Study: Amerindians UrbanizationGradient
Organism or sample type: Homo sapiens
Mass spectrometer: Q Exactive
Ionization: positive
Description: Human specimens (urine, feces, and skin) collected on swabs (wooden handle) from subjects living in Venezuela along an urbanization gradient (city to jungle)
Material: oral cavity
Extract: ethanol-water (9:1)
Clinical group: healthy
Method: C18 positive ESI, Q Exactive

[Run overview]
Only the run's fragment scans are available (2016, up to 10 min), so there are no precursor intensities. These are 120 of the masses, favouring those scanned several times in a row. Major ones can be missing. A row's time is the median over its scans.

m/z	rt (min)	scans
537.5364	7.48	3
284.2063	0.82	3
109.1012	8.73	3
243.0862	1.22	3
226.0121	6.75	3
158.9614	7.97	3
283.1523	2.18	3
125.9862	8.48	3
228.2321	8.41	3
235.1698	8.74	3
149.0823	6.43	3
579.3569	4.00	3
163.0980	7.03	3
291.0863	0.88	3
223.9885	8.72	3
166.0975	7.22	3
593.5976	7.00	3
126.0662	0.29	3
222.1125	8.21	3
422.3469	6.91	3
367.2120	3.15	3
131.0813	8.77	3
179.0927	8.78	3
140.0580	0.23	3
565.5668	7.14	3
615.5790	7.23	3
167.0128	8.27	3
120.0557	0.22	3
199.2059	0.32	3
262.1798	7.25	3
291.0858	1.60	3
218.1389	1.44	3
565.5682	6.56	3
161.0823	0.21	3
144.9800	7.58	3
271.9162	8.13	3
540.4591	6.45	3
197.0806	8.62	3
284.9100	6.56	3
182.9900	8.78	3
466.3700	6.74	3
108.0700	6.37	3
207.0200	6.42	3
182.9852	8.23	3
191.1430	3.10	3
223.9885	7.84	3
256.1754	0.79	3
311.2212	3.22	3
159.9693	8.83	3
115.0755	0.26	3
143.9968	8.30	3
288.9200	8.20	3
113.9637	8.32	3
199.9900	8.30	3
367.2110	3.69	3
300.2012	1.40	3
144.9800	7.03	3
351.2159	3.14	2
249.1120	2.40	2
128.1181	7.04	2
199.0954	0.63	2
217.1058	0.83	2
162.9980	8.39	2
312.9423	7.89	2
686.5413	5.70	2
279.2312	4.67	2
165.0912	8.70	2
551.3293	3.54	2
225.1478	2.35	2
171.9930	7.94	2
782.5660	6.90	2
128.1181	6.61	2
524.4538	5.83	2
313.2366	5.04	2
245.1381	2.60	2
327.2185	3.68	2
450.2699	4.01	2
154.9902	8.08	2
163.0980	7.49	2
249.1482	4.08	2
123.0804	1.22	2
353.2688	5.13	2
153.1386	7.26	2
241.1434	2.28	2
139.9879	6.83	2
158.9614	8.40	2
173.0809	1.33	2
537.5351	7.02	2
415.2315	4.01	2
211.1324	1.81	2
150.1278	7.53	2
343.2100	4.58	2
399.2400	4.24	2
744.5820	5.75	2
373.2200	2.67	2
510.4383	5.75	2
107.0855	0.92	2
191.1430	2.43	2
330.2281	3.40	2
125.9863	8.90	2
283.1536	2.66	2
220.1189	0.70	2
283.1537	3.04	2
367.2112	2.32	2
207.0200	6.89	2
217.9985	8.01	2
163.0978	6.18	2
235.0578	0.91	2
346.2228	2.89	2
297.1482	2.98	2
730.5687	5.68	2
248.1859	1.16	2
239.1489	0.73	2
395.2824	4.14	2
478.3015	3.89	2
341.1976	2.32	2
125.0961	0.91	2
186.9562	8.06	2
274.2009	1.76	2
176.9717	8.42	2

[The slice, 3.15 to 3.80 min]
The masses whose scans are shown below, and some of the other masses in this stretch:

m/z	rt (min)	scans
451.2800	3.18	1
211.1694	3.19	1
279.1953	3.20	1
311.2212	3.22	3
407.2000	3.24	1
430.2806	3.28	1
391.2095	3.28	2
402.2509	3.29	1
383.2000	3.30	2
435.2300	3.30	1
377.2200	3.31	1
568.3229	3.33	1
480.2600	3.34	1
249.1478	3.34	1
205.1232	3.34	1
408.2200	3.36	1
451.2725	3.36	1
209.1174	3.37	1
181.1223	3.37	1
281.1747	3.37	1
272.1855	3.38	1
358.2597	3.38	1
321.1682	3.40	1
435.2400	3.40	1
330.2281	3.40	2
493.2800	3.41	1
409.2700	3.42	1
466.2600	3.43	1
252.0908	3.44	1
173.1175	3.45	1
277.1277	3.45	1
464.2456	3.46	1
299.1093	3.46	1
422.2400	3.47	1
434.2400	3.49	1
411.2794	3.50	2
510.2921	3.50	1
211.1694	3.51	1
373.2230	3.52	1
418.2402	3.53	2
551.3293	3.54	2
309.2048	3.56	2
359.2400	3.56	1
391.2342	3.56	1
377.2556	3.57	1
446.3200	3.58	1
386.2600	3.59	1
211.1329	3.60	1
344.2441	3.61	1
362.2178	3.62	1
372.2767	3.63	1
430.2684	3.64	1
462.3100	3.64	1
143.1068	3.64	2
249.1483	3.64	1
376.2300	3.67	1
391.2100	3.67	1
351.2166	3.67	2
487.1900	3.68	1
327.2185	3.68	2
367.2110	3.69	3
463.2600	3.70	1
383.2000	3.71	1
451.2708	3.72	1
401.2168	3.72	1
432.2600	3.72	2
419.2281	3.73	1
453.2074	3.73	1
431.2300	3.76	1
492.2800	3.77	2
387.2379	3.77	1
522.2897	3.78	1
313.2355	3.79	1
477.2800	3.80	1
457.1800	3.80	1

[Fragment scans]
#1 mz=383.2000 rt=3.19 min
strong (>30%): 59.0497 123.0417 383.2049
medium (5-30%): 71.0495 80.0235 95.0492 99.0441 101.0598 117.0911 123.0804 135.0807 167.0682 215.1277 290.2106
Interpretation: By mass alone: 101.0598 C5H9O2+, 99.0441 C5H7O2+, 71.0495 C4H7O+, 59.0497 C3H7O+.

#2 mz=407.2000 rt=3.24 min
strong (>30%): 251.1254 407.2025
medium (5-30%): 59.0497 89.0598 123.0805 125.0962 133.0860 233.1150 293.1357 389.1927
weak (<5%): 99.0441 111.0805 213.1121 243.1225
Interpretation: By mass alone: 99.0441 C5H7O2+, 89.0598 C4H9O2+, 59.0497 C3H7O+. Possible markers: 89.0598 (polyethylene glycol unit).

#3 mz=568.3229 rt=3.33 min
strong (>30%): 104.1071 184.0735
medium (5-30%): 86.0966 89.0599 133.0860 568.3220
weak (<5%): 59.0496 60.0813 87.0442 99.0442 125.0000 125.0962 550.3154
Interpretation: Tentatively the lipid PC 18:1;O2 (C26H50NO10P, [M+H]+). Estimated probability 0.82.
Peak formulas, by exact mass:
  m/z 60.0813 C3H10N+
  m/z 86.0966 C5H12N+
  m/z 89.0599 C4H9O2+
  m/z 104.1071 C5H14NO+
  m/z 125.0000 C2H6O4P+
  m/z 133.0860 C6H13O3+
  m/z 184.0735 C5H15NO4P+
  m/z 568.3220 precursor

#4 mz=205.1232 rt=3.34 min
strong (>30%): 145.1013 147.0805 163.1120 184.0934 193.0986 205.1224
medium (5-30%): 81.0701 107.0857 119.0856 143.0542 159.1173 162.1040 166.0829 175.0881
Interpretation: Best ion formula, uncertain: C13H17O2+. Estimated probability 0.63.
Peak formulas, by exact mass:
  m/z 81.0701 C6H9+
  m/z 107.0857 C8H11+
  m/z 119.0856 C9H11+
  m/z 145.1013 C11H13+
  m/z 147.0805 C10H11O+
  m/z 159.1173 C12H15+
  m/z 162.1040 C11H14O+•
  m/z 163.1120 C11H15O+
  m/z 205.1224 precursor
Ranked candidates for C13H16O2 [M+H]+:
  CC(=O)C=C=C1C(C)=CC(=O)CC1(C)C 11%
  none of these 89%

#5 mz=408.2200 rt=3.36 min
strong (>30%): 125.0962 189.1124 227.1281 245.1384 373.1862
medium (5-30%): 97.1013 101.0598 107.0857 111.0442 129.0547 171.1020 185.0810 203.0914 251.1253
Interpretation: Best ion formula, uncertain: C18H34NO9+.
Peak formulas, by exact mass:
  m/z 97.1013 C7H13+
  m/z 101.0598 C5H9O2+
  m/z 107.0857 C8H11+
  m/z 111.0442 C6H7O2+
  m/z 129.0547 C6H9O3+
  m/z 171.1020 C9H15O3+
  m/z 185.0810 C9H13O4+
  m/z 189.1124 C9H17O4+
  m/z 203.0914 C9H15O5+
  m/z 227.1281 C12H19O4+
  m/z 245.1384 C12H21O5+
  m/z 373.1862 C18H29O8+

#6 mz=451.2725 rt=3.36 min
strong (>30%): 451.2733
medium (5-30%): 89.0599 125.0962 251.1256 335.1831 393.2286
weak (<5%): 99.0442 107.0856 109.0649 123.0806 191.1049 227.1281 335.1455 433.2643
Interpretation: By mass alone: 107.0856 C8H11+, 99.0442 C5H7O2+, 89.0599 C4H9O2+. Possible markers: 89.0599 (polyethylene glycol unit).

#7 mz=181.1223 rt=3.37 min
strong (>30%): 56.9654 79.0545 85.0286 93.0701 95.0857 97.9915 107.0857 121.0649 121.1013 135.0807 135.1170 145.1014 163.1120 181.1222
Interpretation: Composition C11H17O2+; not identified further. Estimated probability 1.00.
Peak formulas, by exact mass:
  m/z 79.0545 C6H7+
  m/z 85.0286 C4H5O2+
  m/z 93.0701 C7H9+
  m/z 95.0857 C7H11+
  m/z 107.0857 C8H11+
  m/z 121.0649 C8H9O+
  m/z 135.1170 C10H15+
  m/z 145.1014 C11H13+
  m/z 163.1120 C11H15O+
  m/z 181.1222 precursor

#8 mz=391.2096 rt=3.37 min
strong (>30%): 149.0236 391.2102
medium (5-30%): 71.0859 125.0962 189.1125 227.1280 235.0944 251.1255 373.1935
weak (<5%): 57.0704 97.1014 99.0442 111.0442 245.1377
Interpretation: Likely formula C20H32O6 ([M+Na]+, ion C20H32NaO6+). Estimated probability 0.75.
Peak formulas, by exact mass:
  m/z 57.0704 C4H9+
  m/z 71.0859 C5H11+
  m/z 97.1014 C7H13+
  m/z 99.0442 C5H7O2+
  m/z 111.0442 C6H7O2+
  m/z 149.0236 C8H5O3+
  m/z 189.1125 C9H17O4+
  m/z 227.1280 C12H19O4+
  m/z 235.0944 C11H16NaO4+
  m/z 245.1377 C12H21O5+
  m/z 251.1255 C12H20NaO4+
  m/z 391.2102 precursor

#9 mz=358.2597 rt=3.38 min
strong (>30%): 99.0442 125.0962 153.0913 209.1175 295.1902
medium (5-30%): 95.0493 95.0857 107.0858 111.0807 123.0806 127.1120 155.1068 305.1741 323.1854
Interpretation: Likely formula C19H32O5 ([M+NH4]+, ion C19H36NO5+). This scan alone may not settle the call. Estimated probability 0.72.
Peak formulas, by exact mass:
  m/z 95.0493 C6H7O+
  m/z 95.0857 C7H11+
  m/z 99.0442 C5H7O2+
  m/z 107.0858 C8H11+
  m/z 111.0807 C7H11O+
  m/z 127.1120 C8H15O+
  m/z 153.0913 C9H13O2+
  m/z 155.1068 C9H15O2+
  m/z 295.1902 C17H27O4+

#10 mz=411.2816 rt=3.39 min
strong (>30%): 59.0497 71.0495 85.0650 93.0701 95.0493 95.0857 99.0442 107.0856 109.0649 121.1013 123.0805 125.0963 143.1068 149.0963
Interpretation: By mass alone: 149.0963 C10H13O+, 143.1068 C8H15O2+, 109.0649 C7H9O+, 107.0856 C8H11+, 99.0442 C5H7O2+, 95.0857 C7H11+, 95.0493 C6H7O+, 93.0701 C7H9+, 85.0650 C5H9O+, 71.0495 C4H7O+, 59.0497 C3H7O+.

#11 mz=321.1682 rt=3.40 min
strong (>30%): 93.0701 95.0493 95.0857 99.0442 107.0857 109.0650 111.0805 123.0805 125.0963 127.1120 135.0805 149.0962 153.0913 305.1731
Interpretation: Best ion formula, uncertain: C18H25O5+. This scan alone may not settle the call. Estimated probability 0.75.
Peak formulas, by exact mass:
  m/z 93.0701 C7H9+
  m/z 95.0493 C6H7O+
  m/z 95.0857 C7H11+
  m/z 99.0442 C5H7O2+
  m/z 107.0857 C8H11+
  m/z 109.0650 C7H9O+
  m/z 111.0805 C7H11O+
  m/z 127.1120 C8H15O+
  m/z 149.0962 C10H13O+
  m/z 153.0913 C9H13O2+

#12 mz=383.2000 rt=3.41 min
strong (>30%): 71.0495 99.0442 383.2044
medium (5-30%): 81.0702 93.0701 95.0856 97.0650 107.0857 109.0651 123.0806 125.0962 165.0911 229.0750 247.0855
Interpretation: Formula candidates: C19H31N2O4S+, score 0.20. By mass alone: 109.0651 C7H9O+, 107.0857 C8H11+, 99.0442 C5H7O2+, 97.0650 C6H9O+, 95.0856 C7H11+, 93.0701 C7H9+, 81.0702 C6H9+, 71.0495 C4H7O+.

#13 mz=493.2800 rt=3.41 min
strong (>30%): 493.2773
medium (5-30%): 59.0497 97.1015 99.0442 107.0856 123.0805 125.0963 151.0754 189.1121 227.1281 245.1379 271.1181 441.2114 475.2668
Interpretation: Best ion formula, uncertain: C27H41O8+. Estimated probability 0.56.
Peak formulas, by exact mass:
  m/z 59.0497 C3H7O+
  m/z 97.1015 C7H13+
  m/z 99.0442 C5H7O2+
  m/z 107.0856 C8H11+
  m/z 151.0754 C9H11O2+
  m/z 189.1121 C9H17O4+
  m/z 227.1281 C12H19O4+
  m/z 245.1379 C12H21O5+
  m/z 271.1181 C13H19O6+
  m/z 493.2773 precursor

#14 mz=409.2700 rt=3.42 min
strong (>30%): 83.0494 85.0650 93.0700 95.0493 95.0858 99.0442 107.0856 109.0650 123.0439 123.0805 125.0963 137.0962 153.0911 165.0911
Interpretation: By mass alone: 137.0962 C9H13O+, 109.0650 C7H9O+, 107.0856 C8H11+, 99.0442 C5H7O2+, 95.0858 C7H11+, 95.0493 C6H7O+, 93.0700 C7H9+, 85.0650 C5H9O+, 83.0494 C5H7O+.

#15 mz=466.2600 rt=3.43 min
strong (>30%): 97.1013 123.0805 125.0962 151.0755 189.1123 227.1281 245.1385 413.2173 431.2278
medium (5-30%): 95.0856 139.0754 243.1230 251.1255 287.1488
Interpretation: By mass alone: 97.1013 C7H13+, 95.0856 C7H11+.

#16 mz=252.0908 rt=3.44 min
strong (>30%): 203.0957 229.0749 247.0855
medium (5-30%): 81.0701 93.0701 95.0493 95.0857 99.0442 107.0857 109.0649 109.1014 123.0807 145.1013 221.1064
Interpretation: By mass alone: 145.1013 C11H13+, 109.1014 C8H13+, 109.0649 C7H9O+, 107.0857 C8H11+, 99.0442 C5H7O2+, 95.0857 C7H11+, 95.0493 C6H7O+, 93.0701 C7H9+, 81.0701 C6H9+.

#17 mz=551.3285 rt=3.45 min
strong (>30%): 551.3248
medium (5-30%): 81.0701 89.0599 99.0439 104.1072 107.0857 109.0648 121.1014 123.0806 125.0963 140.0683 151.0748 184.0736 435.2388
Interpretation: By mass alone: 107.0857 C8H11+, 104.1072 C5H14NO+, 89.0599 C4H9O2+, 81.0701 C6H9+. Possible markers: 104.1072 (choline), 89.0599 (polyethylene glycol unit).

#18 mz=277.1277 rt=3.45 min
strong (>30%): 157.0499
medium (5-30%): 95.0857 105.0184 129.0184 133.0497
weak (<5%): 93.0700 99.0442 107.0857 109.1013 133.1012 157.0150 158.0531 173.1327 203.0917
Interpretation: [M+H]+ of C12H20O7: Triethyl citrate, CCOC(=O)CC(O)(CC(=O)OCC)C(=O)OCC. Estimated probability 0.90. Likely class: Carboxylic acids and derivatives.
Peak formulas, by exact mass:
  m/z 95.0857 C7H11+
  m/z 105.0184 C3H5O4+
  m/z 129.0184 C5H5O4+
  m/z 133.0497 C5H9O4+
  m/z 157.0499 C7H9O4+
  m/z 203.0917 C9H15O5+
Ranked candidates for C12H20O7 [M+H]+:
  Triethyl citrate, CCOC(=O)CC(O)(CC(=O)OCC)C(=O)OCC 90%
  none of these 10%

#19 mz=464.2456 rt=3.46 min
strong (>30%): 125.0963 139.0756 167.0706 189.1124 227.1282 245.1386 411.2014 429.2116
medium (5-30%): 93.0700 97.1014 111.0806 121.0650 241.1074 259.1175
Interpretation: Best ion formula, uncertain: C21H38NO10+.
Peak formulas, by exact mass:
  m/z 93.0700 C7H9+
  m/z 97.1014 C7H13+
  m/z 111.0806 C7H11O+
  m/z 121.0650 C8H9O+
  m/z 139.0756 C8H11O2+
  m/z 167.0706 C9H11O3+
  m/z 189.1124 C9H17O4+
  m/z 227.1282 C12H19O4+
  m/z 241.1074 C12H17O5+
  m/z 245.1386 C12H21O5+
  m/z 259.1175 C12H19O6+
  m/z 411.2014 C21H31O8+
  m/z 429.2116 C21H33O9+

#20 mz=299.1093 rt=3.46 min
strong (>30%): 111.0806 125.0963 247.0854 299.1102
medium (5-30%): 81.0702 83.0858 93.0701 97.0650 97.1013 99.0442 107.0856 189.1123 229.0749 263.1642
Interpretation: Comes out with scan 18, and the two masses fit one molecule, C12H20O7, as [M+H]+ there and [M+Na]+ here. [M+Na]+ of C12H20O7, probably Triethyl citrate, CCOC(=O)CC(O)(CC(=O)OCC)C(=O)OCC. Estimated probability 0.77.
Peak formulas, by exact mass:
  m/z 81.0702 C6H9+
  m/z 83.0858 C6H11+
  m/z 93.0701 C7H9+
  m/z 97.0650 C6H9O+
  m/z 97.1013 C7H13+
  m/z 99.0442 C5H7O2+
  m/z 107.0856 C8H11+
  m/z 111.0806 C7H11O+
  m/z 189.1123 C9H17O4+
  m/z 299.1102 precursor
Ranked candidates for C12H20O7 [M+Na]+:
  Triethyl citrate, CCOC(=O)CC(O)(CC(=O)OCC)C(=O)OCC 77%
  none of these 23%

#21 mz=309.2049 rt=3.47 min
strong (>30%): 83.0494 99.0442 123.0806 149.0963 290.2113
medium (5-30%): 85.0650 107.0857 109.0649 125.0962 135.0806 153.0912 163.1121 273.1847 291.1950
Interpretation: Best ion formula, uncertain: C18H29O4+. This scan alone may not settle the call. Estimated probability 0.88.
Peak formulas, by exact mass:
  m/z 83.0494 C5H7O+
  m/z 85.0650 C5H9O+
  m/z 99.0442 C5H7O2+
  m/z 107.0857 C8H11+
  m/z 109.0649 C7H9O+
  m/z 149.0963 C10H13O+
  m/z 153.0912 C9H13O2+
  m/z 163.1121 C11H15O+
  m/z 273.1847 C18H25O2+
  m/z 291.1950 C18H27O3+
Ranked candidates:
  CCCCCC(=O)C=CC1CCC(=O)C1CCCCC(=O)O as [M+H]+ (in silico) 8%
  CCCCCC(=O)CCC1C(O)CC(O)C1CC=CCC(=O)O as [M+H-H2O]+ 7%
  CCCCCC(=O)CCC1C(=O)C=CC1CCCCC(=O)O as [M+H]+ (in silico) 3%
  none of these 82%

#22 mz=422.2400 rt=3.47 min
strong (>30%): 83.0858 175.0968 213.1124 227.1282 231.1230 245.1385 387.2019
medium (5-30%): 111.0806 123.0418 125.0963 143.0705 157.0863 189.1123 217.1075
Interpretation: Best ion formula, uncertain: C19H36NO9+.
Peak formulas, by exact mass:
  m/z 83.0858 C6H11+
  m/z 111.0806 C7H11O+
  m/z 143.0705 C7H11O3+
  m/z 157.0863 C8H13O3+
  m/z 175.0968 C8H15O4+
  m/z 189.1123 C9H17O4+
  m/z 213.1124 C11H17O4+
  m/z 217.1075 C10H17O5+
  m/z 227.1282 C12H19O4+
  m/z 231.1230 C11H19O5+
  m/z 245.1385 C12H21O5+
  m/z 387.2019 C19H31O8+

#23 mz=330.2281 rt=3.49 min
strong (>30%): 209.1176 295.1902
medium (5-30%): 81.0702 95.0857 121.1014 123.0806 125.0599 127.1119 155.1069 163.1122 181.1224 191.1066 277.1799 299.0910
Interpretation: Likely formula C17H28O5 ([M+NH4]+, ion C17H32NO5+). Much of the strong signal is not assigned to this ion.

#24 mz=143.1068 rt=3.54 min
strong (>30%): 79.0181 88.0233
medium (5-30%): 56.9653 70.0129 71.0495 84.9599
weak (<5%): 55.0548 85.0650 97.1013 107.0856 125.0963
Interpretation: Likely formula C8H14O2 ([M+H]+, ion C8H15O2+). Much of the strong signal is not assigned to this ion.

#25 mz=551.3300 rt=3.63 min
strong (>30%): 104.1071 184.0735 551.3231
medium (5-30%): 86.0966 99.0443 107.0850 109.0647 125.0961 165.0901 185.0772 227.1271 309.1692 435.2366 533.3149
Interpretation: Formula candidates: C27H48N2NaO8+, score 0.13. By mass alone: 107.0850 C8H11+, 104.1071 C5H14NO+, 99.0443 C5H7O2+, 86.0966 C5H12N+. Possible markers: 104.1071 (choline).

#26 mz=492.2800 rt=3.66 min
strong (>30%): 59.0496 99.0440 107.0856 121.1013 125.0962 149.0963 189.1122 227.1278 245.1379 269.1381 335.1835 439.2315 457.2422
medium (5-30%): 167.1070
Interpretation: Likely formula C23H38O10 ([M+NH4]+, ion C23H42NO10+). Estimated probability 0.89.
Peak formulas, by exact mass:
  m/z 59.0496 C3H7O+
  m/z 99.0440 C5H7O2+
  m/z 107.0856 C8H11+
  m/z 149.0963 C10H13O+
  m/z 167.1070 C10H15O2+
  m/z 189.1122 C9H17O4+
  m/z 227.1278 C12H19O4+
  m/z 245.1379 C12H21O5+
  m/z 269.1381 C14H21O5+
  m/z 439.2315 C23H35O8+
  m/z 457.2422 C23H37O9+

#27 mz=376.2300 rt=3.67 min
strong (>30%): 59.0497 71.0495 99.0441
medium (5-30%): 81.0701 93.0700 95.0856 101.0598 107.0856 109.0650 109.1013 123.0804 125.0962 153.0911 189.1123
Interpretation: Formula candidates: C16H35NNaO7+, score 0.75; C22H34NO2S+, score 0.23. Top candidate: [M+Na]+ of C16H35NO7. Under C16H35NNaO7+: assigned ions: 189.1123 C9H17O4+, 153.0911 C9H13O2+, 109.1013 C8H13+, 109.0650 C7H9O+, 107.0856 C8H11+, 101.0598 C5H9O2+, 99.0441 C5H7O2+, 95.0856 C7H11+, 93.0700 C7H9+, 81.0701 C6H9+, 71.0495 C4H7O+, 59.0497 C3H7O+.

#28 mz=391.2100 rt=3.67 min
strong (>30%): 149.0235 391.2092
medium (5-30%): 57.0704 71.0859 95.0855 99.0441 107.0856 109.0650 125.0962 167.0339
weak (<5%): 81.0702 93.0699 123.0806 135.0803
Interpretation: Best ion formula, uncertain: C20H32NaO6+. Estimated probability 0.67.
Peak formulas, by exact mass:
  m/z 57.0704 C4H9+
  m/z 71.0859 C5H11+
  m/z 81.0702 C6H9+
  m/z 93.0699 C7H9+
  m/z 95.0855 C7H11+
  m/z 99.0441 C5H7O2+
  m/z 107.0856 C8H11+
  m/z 109.0650 C7H9O+
  m/z 149.0235 C8H5O3+
  m/z 167.0339 C8H7O4+
  m/z 391.2092 precursor

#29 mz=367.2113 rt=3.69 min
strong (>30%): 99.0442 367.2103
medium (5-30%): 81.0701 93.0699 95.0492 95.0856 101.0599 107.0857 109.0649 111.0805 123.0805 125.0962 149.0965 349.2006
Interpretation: Composition C20H31O6+; not identified further. This scan alone may not settle the call. Estimated probability 0.96.
Peak formulas, by exact mass:
  m/z 81.0701 C6H9+
  m/z 93.0699 C7H9+
  m/z 95.0492 C6H7O+
  m/z 95.0856 C7H11+
  m/z 99.0442 C5H7O2+
  m/z 101.0599 C5H9O2+
  m/z 107.0857 C8H11+
  m/z 109.0649 C7H9O+
  m/z 111.0805 C7H11O+
  m/z 149.0965 C10H13O+
  m/z 349.2006 C20H29O5+
  m/z 367.2103 precursor

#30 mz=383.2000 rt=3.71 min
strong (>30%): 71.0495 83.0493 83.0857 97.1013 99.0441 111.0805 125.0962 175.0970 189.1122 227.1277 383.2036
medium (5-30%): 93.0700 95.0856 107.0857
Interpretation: Formula candidates: C19H31N2O4S+, score 0.46; C17H36O5PS+, score 0.09. By mass alone: 107.0857 C8H11+, 97.1013 C7H13+, 95.0856 C7H11+, 93.0700 C7H9+, 83.0857 C6H11+, 83.0493 C5H7O+, 71.0495 C4H7O+.

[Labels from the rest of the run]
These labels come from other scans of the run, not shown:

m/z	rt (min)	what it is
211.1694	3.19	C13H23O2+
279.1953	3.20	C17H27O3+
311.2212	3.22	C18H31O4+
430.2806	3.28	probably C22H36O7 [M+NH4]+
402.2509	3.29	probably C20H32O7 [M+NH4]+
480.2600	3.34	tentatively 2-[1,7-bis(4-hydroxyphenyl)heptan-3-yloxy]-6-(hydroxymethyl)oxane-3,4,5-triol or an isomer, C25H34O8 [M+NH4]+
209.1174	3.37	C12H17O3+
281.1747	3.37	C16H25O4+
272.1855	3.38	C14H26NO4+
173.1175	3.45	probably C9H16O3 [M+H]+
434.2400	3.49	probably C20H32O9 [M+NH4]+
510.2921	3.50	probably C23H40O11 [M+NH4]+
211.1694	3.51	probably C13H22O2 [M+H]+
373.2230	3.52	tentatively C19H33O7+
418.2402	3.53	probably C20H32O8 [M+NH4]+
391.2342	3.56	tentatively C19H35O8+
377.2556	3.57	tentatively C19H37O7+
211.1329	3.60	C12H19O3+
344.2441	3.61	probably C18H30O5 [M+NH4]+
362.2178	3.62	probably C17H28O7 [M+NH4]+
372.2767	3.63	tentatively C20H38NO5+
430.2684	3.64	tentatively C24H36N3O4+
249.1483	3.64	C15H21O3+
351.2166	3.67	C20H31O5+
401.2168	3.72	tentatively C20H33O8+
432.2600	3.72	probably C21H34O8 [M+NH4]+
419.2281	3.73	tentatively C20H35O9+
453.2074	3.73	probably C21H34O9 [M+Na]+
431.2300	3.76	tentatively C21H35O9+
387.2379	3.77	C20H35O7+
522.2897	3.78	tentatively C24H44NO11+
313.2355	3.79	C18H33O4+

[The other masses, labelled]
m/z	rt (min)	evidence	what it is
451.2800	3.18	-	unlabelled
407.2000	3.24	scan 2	unlabelled
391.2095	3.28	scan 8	probably C20H32O6 [M+Na]+
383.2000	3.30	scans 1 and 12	unlabelled
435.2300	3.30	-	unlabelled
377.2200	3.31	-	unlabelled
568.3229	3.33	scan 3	tentatively PC 18:1;O2, C26H50NO10P [M+H]+
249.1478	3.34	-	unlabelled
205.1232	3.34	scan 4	tentatively C13H17O2+
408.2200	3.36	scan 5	tentatively C18H34NO9+
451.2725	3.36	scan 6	unlabelled
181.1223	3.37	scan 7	C11H17O2+
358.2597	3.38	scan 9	probably C19H32O5 [M+NH4]+
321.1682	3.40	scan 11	tentatively C18H25O5+
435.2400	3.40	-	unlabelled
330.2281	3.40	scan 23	probably C17H28O5 [M+NH4]+ (the spectrum may be mixed)
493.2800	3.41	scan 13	tentatively C27H41O8+
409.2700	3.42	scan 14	unlabelled
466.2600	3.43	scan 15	unlabelled
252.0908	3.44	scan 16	unlabelled
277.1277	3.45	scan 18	Triethyl citrate, C12H20O7 [M+H]+, usually a lab contaminant
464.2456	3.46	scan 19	tentatively C21H38NO10+
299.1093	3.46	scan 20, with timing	probably [M+Na]+ of the molecule that gives 277.1277 (Triethyl citrate), usually a lab contaminant
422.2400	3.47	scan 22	tentatively C19H36NO9+
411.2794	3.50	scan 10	unlabelled
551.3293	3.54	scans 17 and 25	unlabelled
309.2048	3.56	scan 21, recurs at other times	tentatively C18H29O4+ (perhaps background, or a peak's tail)
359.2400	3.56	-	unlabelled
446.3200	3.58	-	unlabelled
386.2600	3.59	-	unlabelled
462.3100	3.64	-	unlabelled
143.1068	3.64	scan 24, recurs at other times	probably C8H14O2 [M+H]+ (the spectrum may be mixed) (perhaps background, or a peak's tail)
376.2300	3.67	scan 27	unlabelled
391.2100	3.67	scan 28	tentatively C20H32NaO6+
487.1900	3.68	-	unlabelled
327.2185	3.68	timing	probably [M+H]+ of the molecule that gives 344.2441 (C18H30O5)
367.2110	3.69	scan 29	probably C20H31O6+
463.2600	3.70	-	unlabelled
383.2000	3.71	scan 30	unlabelled
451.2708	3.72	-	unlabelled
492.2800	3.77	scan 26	probably C23H38O10 [M+NH4]+
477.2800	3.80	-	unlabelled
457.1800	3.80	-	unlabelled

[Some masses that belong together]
- At 3.45 min, 2 masses probably come from one molecule, Triethyl citrate (C12H20O7), usually a lab contaminant: 277.1277 [M+H]+ and 299.1093 [M+Na]+.
- At 3.61 min, 2 masses probably come from one molecule, C18H30O5: 344.2441 [M+NH4]+ and 327.2185 [M+H]+.